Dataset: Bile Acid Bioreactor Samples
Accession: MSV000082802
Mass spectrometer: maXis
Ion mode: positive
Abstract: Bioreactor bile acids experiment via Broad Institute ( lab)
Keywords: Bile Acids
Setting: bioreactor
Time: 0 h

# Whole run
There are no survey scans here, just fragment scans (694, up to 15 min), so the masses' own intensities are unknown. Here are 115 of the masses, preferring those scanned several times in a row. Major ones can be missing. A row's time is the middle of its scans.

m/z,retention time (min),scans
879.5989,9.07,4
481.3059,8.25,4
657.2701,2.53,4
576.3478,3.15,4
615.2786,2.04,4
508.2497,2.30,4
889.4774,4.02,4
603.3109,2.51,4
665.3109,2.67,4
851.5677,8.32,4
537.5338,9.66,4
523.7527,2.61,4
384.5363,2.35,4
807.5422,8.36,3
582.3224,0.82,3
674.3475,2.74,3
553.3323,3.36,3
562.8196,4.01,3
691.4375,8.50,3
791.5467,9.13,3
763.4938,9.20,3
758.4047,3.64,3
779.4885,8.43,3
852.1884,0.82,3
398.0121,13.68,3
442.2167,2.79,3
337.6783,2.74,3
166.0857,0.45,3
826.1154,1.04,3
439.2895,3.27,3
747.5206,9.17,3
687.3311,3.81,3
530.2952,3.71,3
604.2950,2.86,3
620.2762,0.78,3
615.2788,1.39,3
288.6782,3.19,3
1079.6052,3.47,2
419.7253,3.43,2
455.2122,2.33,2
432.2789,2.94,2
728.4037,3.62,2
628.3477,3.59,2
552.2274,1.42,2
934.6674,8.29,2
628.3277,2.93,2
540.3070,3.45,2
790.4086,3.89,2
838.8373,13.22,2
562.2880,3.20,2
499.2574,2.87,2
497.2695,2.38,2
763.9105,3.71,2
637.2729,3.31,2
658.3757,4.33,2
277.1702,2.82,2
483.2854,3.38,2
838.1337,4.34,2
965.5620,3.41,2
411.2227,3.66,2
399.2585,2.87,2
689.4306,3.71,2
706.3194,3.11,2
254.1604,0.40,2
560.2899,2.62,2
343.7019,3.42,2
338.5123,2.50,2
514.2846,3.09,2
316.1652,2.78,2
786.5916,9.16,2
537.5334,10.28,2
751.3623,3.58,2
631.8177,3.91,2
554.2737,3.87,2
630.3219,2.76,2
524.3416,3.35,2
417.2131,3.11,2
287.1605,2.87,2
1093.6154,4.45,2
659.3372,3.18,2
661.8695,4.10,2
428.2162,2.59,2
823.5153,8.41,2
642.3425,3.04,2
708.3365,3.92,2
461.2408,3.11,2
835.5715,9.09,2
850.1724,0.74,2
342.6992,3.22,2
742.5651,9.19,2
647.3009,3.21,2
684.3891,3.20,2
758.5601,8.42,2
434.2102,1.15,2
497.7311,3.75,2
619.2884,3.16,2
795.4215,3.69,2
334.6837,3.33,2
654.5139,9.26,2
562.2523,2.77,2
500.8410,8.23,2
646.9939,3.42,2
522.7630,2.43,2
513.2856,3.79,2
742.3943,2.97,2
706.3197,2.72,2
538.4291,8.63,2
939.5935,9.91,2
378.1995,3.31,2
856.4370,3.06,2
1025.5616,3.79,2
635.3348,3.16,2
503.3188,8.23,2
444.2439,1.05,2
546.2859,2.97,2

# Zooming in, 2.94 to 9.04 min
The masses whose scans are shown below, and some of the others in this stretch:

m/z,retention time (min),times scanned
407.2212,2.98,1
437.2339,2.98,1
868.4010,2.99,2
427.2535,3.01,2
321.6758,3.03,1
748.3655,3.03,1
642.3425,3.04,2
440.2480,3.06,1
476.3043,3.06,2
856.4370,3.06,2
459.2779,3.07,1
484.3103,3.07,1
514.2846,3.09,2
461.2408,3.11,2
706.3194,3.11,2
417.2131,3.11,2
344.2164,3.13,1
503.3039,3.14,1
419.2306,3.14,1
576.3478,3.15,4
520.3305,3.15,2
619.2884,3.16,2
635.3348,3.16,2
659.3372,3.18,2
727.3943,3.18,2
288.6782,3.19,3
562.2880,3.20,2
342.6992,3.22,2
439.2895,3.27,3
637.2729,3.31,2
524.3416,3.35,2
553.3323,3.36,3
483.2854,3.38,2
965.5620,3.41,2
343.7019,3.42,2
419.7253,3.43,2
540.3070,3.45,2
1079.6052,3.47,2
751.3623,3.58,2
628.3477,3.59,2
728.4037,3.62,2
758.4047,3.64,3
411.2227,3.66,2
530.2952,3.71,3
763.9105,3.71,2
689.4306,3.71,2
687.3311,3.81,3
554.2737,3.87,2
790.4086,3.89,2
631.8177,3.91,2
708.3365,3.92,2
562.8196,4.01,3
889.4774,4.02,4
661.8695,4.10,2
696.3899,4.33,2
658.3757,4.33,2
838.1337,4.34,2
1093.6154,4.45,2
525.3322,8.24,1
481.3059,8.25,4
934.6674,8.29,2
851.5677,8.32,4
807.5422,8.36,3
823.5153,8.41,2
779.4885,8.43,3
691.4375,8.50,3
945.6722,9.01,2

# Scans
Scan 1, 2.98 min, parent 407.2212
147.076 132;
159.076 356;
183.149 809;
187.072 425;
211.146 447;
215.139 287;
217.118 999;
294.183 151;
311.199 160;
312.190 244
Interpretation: Tentative formulas, best first: C18H35N2O6S+ 0.09. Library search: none.

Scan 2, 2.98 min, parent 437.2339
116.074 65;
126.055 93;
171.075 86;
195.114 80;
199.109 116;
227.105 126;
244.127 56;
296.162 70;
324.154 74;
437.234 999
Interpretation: Tentative composition C18H38NaO10+. This ion alone may not settle the call.

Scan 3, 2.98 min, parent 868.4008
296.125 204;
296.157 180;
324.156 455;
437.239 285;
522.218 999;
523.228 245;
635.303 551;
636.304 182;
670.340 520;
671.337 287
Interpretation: Tentative composition C37H58N9O15+.

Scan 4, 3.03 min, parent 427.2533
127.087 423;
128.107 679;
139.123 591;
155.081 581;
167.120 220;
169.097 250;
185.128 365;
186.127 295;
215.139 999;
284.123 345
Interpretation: C20H35N4O6+; most likely C20H34N4O6 as [M+H]+. No structure assigned. A better scan would help confirm this.
Annotated peaks:
m/z 127.087 C6H11N2O+
m/z 128.107 C7H14NO+
m/z 139.123 C8H15N2+
m/z 155.081 C7H11N2O2+
m/z 169.097 C8H13N2O2+
m/z 185.128 C9H17N2O2+
m/z 186.127 C13H16N+
m/z 215.139 C10H19N2O3+
m/z 284.123 C12H18N3O5+ (loss of C8H17NO)

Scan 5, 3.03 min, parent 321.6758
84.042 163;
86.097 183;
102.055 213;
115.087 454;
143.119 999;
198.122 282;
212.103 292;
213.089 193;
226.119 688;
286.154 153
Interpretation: Low-mass fragments fit 115.087 C5H11N2O+, 102.055 C4H8NO2+, 86.097 C5H12N+. Often a marker: 86.097 (leucine or isoleucine immonium); isomers are possible. Formula: undetermined. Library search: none.

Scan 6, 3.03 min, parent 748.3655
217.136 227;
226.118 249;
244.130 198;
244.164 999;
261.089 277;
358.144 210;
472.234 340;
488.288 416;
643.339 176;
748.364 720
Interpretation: Likely CSCCC(NC(=O)C(N)CCC(=O)O)C(=O)N1CCCC1C(=O)NC(Cc1ccccc1)C(=O)N1CCCC1C(=O)NC(CCCCN)C(=O)O or a close isomer (C35H53N7O9S, [M+H]+).
Annotated peaks:
m/z 226.118 C10H16N3O3+
m/z 244.164 C11H22N3O3+
m/z 748.364 C35H54N7O9S+ precursor

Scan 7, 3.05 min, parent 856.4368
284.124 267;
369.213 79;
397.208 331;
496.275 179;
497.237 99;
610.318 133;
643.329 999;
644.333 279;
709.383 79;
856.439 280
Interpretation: C37H62N9O14+; most likely C37H61N9O14 as [M+H]+. No structure assigned.
Chance of each structure for C37H61N9O14 [M+H]+:
0.07 CCC(C)C(NC(=O)C(CCC(=O)O)NC(=O)CNC(=O)C1CCCN1C(=O)C(NC(=O)C(N)CC(N)=O)C(C)C)C(=O)NC(C(=O)NC(CCC(=O)O)C(=O)O)C(C)C (in silico)
0.04 CC(C)CC(NC(=O)C(CCC(=O)O)NC(=O)CNC(=O)C1CCCN1C(=O)C(NC(=O)C(N)CC(N)=O)C(C)C)C(=O)NC(C(=O)NC(CCC(=O)O)C(=O)O)C(C)C (in silico)
0.89 not listed

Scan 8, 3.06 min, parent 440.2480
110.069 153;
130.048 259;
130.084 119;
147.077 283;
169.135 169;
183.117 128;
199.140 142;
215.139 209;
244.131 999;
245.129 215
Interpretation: Formula: undetermined. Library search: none.

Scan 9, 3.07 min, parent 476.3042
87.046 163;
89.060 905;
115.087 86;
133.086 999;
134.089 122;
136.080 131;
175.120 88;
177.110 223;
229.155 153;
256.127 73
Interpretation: Likely decaethylene glycol, OCCOCCOCCOCCOCCOCCOCCOCCOCCOCCO (C20H42O11, [M+NH4]+). Class: Organooxygen compounds.
Annotated peaks:
m/z 89.060 C4H9O2+
m/z 133.086 C6H13O3+
Chance of each structure for C20H42O11 [M+NH4]+:
0.83 decaethylene glycol, OCCOCCOCCOCCOCCOCCOCCOCCOCCOCCO
0.17 not listed

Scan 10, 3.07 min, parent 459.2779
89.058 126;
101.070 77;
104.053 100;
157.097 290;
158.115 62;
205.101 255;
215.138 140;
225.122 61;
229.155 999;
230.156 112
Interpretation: Appears at about the same time as scan 9, and together they fit one molecule, C20H42O11, as [M+NH4]+ there and [M+H]+ here. That would make the ion C20H43O11+.

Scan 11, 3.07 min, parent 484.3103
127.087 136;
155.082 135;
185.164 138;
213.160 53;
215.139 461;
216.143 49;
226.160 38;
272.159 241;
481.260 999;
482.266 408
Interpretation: C23H42N5O6+; most likely C23H41N5O6 as [M+H]+. No structure assigned. Much of the strong signal is not assigned to this ion.

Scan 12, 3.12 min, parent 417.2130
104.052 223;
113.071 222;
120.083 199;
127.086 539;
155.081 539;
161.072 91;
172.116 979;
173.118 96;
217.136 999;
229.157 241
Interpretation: Ion formula C21H29N4O5+; adduct and structure open. A better scan would help confirm this.

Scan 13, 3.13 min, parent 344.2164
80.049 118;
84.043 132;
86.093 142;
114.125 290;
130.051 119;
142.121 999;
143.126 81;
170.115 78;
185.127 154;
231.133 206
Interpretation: Tentative composition C16H30N3O5+. A better scan would help confirm this.
Annotated peaks:
m/z 80.049 C5H6N+
m/z 84.043 C4H6NO+
m/z 130.051 C5H8NO3+
m/z 142.121 C8H16NO+
m/z 185.127 C9H17N2O2+ (loss of C7H13NO3)
m/z 231.133 C10H19N2O4+ (loss of C6H11NO)

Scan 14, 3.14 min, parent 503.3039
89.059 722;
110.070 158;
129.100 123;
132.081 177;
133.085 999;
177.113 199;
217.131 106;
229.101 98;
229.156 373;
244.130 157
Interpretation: Likely undecaethylene glycol, OCCOCCOCCOCCOCCOCCOCCOCCOCCOCCOCCO (C22H46O12, [M+H]+).
Annotated peaks:
m/z 89.059 C4H9O2+
m/z 133.085 C6H13O3+
m/z 177.113 C8H17O4+
m/z 229.101 C18H13+
Chance of each structure for C22H46O12 [M+H]+:
0.83 undecaethylene glycol, OCCOCCOCCOCCOCCOCCOCCOCCOCCOCCOCCO
0.17 not listed

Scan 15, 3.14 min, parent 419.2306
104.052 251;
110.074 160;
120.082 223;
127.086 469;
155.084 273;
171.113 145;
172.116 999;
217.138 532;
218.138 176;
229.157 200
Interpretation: C18H35N4O5S+; most likely C18H34N4O5S as [M+H]+. No structure assigned. A better scan would help confirm this.
Annotated peaks:
m/z 104.052 C4H10NS+
m/z 120.082 C8H10N+
m/z 127.086 C6H11N2O+
m/z 155.084 C12H11+
m/z 171.113 C8H15N2O2+
m/z 172.116 C9H18NS+
m/z 217.138 C10H21N2OS+
m/z 218.138 C10H20NO4+
Chance of each structure for C18H34N4O5S [M+H]+:
0.06 CSCCC(N)C(=O)NC(CC(C)C)C(=O)NCC(=O)NC(C(=O)O)C(C)C (in silico)
0.04 CCC(C)C(NC(=O)C(N)CCSC)C(=O)NCC(=O)NC(C(=O)O)C(C)C (in silico)
0.90 not listed

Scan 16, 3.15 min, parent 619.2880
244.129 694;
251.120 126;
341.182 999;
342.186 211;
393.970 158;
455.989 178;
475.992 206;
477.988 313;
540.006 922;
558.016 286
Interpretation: C29H43N6O7S+; most likely C29H42N6O7S as [M+H]+. No structure assigned. Much of the strong signal is not assigned to this ion.

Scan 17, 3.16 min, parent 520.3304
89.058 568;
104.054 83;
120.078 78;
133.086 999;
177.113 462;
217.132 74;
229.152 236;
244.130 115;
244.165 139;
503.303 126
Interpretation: Appears at about the same time as scan 14, and the two masses fit one molecule, C22H46O12, as [M+H]+ there and [M+NH4]+ here. Likely undecaethylene glycol, OCCOCCOCCOCCOCCOCCOCCOCCOCCOCCOCCO (C22H46O12, [M+NH4]+).
Annotated peaks:
m/z 89.058 C4H9O2+
m/z 133.086 C6H13O3+
m/z 177.113 C8H17O4+
m/z 503.303 C22H47O12+ (loss of NH3)
Chance of each structure for C22H46O12 [M+NH4]+:
0.76 undecaethylene glycol, OCCOCCOCCOCCOCCOCCOCCOCCOCCOCCOCCO
0.24 not listed

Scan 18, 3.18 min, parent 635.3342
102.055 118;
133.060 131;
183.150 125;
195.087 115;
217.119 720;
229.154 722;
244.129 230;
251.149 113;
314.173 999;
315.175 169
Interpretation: Tentative composition C30H47N6O9+. A better scan would help confirm this.
Annotated peaks:
m/z 102.055 C4H8NO2+
m/z 133.060 C4H9N2O3+
m/z 183.150 C10H19N2O+
m/z 229.154 C11H21N2O3+
m/z 244.129 C10H18N3O4+

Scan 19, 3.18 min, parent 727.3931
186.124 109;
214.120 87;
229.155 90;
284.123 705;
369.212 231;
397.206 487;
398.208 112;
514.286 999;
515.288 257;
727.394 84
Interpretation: Tentative composition C32H55N8O11+.
Annotated peaks:
m/z 186.124 C8H16N3O2+
m/z 214.120 C9H16N3O3+
m/z 229.155 C11H21N2O3+
m/z 727.394 C32H55N8O11+ precursor

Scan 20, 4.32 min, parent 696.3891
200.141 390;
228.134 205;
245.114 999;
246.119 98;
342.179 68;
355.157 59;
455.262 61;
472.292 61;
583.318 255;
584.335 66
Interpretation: Tentative formulas, best first: C36H59NO10P+ 0.12. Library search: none.

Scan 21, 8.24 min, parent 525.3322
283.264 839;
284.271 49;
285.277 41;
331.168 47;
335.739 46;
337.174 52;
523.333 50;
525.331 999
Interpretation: Tentative formulas, best first: C29H50O6P+ 0.20. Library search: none.

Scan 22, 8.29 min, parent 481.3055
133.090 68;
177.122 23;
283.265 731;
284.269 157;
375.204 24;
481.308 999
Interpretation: Tentative formulas, best first: C29H41N2O4+ 0.21. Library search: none.

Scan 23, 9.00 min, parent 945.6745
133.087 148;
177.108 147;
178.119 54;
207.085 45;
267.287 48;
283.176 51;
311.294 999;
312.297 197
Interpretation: Tentative composition C48H97O17+.
Annotated peaks:
m/z 133.087 C6H13O3+
m/z 207.085 C8H15O6+
m/z 283.176 C12H27O7+
m/z 311.294 C20H39O2+

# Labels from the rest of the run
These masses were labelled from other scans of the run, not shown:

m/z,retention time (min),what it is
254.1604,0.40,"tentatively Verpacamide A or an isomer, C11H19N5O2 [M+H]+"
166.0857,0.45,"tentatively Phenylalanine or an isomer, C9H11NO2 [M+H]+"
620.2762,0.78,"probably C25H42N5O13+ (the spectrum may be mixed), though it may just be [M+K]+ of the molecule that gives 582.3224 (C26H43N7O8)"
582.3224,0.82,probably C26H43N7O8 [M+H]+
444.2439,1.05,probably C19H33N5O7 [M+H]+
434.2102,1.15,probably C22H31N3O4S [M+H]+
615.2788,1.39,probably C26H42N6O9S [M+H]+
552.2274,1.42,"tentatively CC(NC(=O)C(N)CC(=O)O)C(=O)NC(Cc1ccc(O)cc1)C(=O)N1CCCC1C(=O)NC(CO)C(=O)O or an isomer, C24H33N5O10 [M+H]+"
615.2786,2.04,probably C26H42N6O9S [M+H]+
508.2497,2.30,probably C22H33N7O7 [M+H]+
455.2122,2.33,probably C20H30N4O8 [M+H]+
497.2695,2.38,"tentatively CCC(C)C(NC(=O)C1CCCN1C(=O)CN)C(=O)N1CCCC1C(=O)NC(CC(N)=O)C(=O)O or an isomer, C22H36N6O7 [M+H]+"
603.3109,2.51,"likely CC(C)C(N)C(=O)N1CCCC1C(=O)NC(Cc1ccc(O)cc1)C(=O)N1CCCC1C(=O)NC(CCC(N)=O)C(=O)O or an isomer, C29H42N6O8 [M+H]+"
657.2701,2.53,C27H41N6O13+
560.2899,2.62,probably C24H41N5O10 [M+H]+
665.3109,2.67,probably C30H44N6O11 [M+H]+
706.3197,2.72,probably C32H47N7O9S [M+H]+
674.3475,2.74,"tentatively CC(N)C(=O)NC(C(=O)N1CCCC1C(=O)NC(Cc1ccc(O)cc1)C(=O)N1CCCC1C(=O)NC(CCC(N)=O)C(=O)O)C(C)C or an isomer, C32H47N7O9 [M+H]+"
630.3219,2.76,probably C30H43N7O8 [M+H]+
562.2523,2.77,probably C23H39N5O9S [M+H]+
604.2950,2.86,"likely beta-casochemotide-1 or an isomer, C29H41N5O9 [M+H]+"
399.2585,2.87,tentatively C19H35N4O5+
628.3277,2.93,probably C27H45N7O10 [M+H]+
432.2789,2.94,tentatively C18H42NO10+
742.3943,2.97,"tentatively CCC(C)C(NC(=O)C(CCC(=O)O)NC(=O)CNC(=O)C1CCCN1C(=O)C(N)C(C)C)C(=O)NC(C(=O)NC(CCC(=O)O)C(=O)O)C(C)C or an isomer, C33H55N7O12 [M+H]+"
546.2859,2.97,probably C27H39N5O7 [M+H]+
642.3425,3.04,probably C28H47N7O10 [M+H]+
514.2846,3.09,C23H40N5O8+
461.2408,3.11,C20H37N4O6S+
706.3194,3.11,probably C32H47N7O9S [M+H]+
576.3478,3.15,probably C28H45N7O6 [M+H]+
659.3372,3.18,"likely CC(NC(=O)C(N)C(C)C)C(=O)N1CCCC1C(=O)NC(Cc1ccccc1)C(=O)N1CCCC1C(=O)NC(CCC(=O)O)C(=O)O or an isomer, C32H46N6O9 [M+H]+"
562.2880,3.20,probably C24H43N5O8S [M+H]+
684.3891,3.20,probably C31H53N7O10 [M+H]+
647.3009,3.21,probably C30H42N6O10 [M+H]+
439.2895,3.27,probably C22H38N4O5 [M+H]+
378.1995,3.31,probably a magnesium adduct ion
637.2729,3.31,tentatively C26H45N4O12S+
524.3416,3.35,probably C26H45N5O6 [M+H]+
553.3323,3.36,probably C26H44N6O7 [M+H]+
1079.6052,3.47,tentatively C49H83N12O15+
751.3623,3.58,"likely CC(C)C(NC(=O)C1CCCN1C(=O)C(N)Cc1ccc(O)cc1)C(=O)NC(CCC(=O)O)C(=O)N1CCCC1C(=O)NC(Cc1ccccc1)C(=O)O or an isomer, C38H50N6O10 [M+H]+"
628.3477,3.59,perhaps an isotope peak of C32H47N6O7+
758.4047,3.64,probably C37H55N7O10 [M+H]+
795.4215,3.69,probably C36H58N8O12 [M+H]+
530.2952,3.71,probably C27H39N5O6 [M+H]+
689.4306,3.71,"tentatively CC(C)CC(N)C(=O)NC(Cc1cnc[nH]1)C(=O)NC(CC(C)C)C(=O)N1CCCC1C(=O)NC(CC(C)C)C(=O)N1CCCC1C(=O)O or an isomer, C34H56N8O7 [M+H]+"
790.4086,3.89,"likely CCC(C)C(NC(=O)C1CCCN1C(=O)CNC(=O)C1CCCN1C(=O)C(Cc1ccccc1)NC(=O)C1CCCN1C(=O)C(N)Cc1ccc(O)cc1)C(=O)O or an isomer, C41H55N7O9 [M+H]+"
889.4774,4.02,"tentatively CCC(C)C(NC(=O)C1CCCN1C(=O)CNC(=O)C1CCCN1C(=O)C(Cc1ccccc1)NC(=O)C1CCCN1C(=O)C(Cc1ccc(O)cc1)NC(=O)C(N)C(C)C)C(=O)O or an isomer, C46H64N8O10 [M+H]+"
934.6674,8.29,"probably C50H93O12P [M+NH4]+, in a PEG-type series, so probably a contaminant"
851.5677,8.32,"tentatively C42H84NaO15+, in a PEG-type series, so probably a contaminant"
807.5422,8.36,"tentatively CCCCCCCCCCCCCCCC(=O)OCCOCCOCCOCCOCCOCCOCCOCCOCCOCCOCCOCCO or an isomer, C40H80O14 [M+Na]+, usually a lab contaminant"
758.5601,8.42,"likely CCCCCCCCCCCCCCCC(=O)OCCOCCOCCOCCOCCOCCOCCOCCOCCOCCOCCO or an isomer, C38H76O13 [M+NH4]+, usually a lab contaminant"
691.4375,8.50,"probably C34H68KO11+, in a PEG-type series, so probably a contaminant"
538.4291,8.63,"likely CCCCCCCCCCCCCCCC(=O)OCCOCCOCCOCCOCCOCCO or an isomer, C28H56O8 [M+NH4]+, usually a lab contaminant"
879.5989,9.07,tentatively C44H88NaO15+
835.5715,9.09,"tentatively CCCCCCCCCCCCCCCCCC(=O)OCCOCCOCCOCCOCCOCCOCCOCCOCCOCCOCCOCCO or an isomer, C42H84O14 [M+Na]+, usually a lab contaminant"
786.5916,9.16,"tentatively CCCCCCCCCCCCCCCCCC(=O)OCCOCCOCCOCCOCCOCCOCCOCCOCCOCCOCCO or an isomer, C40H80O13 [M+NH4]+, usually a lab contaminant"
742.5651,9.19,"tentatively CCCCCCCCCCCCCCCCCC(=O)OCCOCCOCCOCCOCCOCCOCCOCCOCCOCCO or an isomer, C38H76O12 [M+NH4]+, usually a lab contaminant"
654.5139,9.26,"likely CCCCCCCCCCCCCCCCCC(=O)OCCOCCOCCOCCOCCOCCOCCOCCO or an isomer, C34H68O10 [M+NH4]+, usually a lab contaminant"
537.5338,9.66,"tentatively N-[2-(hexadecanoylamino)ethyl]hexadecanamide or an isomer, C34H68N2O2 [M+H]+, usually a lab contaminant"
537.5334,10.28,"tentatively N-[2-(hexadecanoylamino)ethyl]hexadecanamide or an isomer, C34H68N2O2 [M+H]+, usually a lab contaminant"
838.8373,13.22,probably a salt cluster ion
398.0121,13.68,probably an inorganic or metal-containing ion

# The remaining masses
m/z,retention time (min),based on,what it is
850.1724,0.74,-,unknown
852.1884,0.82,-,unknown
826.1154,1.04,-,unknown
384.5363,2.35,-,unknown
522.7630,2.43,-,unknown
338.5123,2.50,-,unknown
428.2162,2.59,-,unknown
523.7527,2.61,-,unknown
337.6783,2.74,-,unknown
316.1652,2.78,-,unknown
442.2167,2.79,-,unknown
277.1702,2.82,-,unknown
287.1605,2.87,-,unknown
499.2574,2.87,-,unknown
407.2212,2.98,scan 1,unknown
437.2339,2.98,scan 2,tentatively C18H38NaO10+
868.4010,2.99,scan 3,tentatively C37H58N9O15+
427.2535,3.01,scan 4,probably C20H34N4O6 [M+H]+
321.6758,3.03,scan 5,unknown
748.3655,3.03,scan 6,"likely CSCCC(NC(=O)C(N)CCC(=O)O)C(=O)N1CCCC1C(=O)NC(Cc1ccccc1)C(=O)N1CCCC1C(=O)NC(CCCCN)C(=O)O or an isomer, C35H53N7O9S [M+H]+"
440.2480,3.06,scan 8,unknown
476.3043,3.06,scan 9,"likely decaethylene glycol, C20H42O11 [M+NH4]+, usually a lab contaminant"
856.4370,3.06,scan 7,probably C37H61N9O14 [M+H]+
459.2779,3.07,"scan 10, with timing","probably [M+H]+ of the molecule that gives 476.3043 (likely decaethylene glycol), usually a lab contaminant"
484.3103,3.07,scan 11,probably C23H41N5O6 [M+H]+ (the spectrum may be mixed)
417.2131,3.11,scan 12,probably C21H29N4O5+
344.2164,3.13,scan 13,tentatively C16H30N3O5+
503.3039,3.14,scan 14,"likely undecaethylene glycol, C22H46O12 [M+H]+, usually a lab contaminant"
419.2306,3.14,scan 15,probably C18H34N4O5S [M+H]+
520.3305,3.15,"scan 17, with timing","probably [M+NH4]+ of the molecule that gives 503.3039 (likely undecaethylene glycol), usually a lab contaminant"
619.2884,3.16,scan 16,probably C29H42N6O7S [M+H]+ (the spectrum may be mixed)
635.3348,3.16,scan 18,tentatively C30H47N6O9+
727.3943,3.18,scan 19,tentatively C32H55N8O11+
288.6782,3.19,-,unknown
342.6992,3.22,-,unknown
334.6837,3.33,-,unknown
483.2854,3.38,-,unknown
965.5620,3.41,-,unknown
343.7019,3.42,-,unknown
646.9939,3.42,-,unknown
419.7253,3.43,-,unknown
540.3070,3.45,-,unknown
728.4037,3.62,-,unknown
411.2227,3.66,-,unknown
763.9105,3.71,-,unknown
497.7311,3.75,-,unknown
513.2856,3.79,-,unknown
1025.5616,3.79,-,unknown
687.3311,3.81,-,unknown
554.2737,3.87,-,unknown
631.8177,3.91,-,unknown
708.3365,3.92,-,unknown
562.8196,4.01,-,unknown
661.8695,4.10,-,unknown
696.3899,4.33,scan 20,unknown
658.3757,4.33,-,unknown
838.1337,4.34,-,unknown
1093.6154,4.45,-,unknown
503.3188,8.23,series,"likely a PEG-type polymer or detergent, in a series 44.026 Da apart in neutral mass"
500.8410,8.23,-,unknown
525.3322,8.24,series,"likely a PEG-type polymer or detergent, in a series 44.026 Da apart in neutral mass"
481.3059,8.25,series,"likely a PEG-type polymer or detergent, in a series 44.026 Da apart in neutral mass"
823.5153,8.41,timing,"probably [M+K]+ of the molecule that gives 807.5422 (C40H80O14), usually a lab contaminant"
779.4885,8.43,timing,"probably [M+K]+ of the molecule that gives 758.5601 (C38H76O13), usually a lab contaminant"
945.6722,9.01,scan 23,tentatively C48H97O17+
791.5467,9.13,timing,"probably [M+Na]+ of the molecule that gives 786.5916 (C40H80O13), usually a lab contaminant"
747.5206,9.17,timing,"probably [M+Na]+ of the molecule that gives 742.5651 (C38H76O12), usually a lab contaminant"
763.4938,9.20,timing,"probably [M+K]+ of the molecule that gives 742.5651 (C38H76O12), usually a lab contaminant"
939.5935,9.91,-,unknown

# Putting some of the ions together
- At 3.06 min, 2 masses probably come from one molecule, likely decaethylene glycol (C20H42O11), usually a lab contaminant: 476.3043 [M+NH4]+ and 459.2779 [M+H]+.
- At 3.14 min, 2 masses probably come from one molecule, likely undecaethylene glycol (C22H46O12), usually a lab contaminant: 503.3039 [M+H]+ and 520.3305 [M+NH4]+.
- At 8.36 min, 2 masses probably come from one molecule, tentatively CCCCCCCCCCCCCCCC(=O)OCCOCCOCCOCCOCCOCCOCCOCCOCCOCCOCCOCCO or an isomer (C40H80O14), usually a lab contaminant: 807.5422 [M+Na]+ and 823.5153 [M+K]+.
- At 8.42 min, 2 masses probably come from one molecule, likely CCCCCCCCCCCCCCCC(=O)OCCOCCOCCOCCOCCOCCOCCOCCOCCOCCOCCO or an isomer (C38H76O13), usually a lab contaminant: 758.5601 [M+NH4]+ and 779.4885 [M+K]+.
- At 9.16 min, 2 masses probably come from one molecule, tentatively CCCCCCCCCCCCCCCCCC(=O)OCCOCCOCCOCCOCCOCCOCCOCCOCCOCCOCCO or an isomer (C40H80O13), usually a lab contaminant: 786.5916 [M+NH4]+ and 791.5467 [M+Na]+.
- At 9.19 min, 3 masses probably come from one molecule, tentatively CCCCCCCCCCCCCCCCCC(=O)OCCOCCOCCOCCOCCOCCOCCOCCOCCOCCO or an isomer (C38H76O12), usually a lab contaminant: 742.5651 [M+NH4]+, 747.5206 [M+Na]+ and 763.4938 [M+K]+.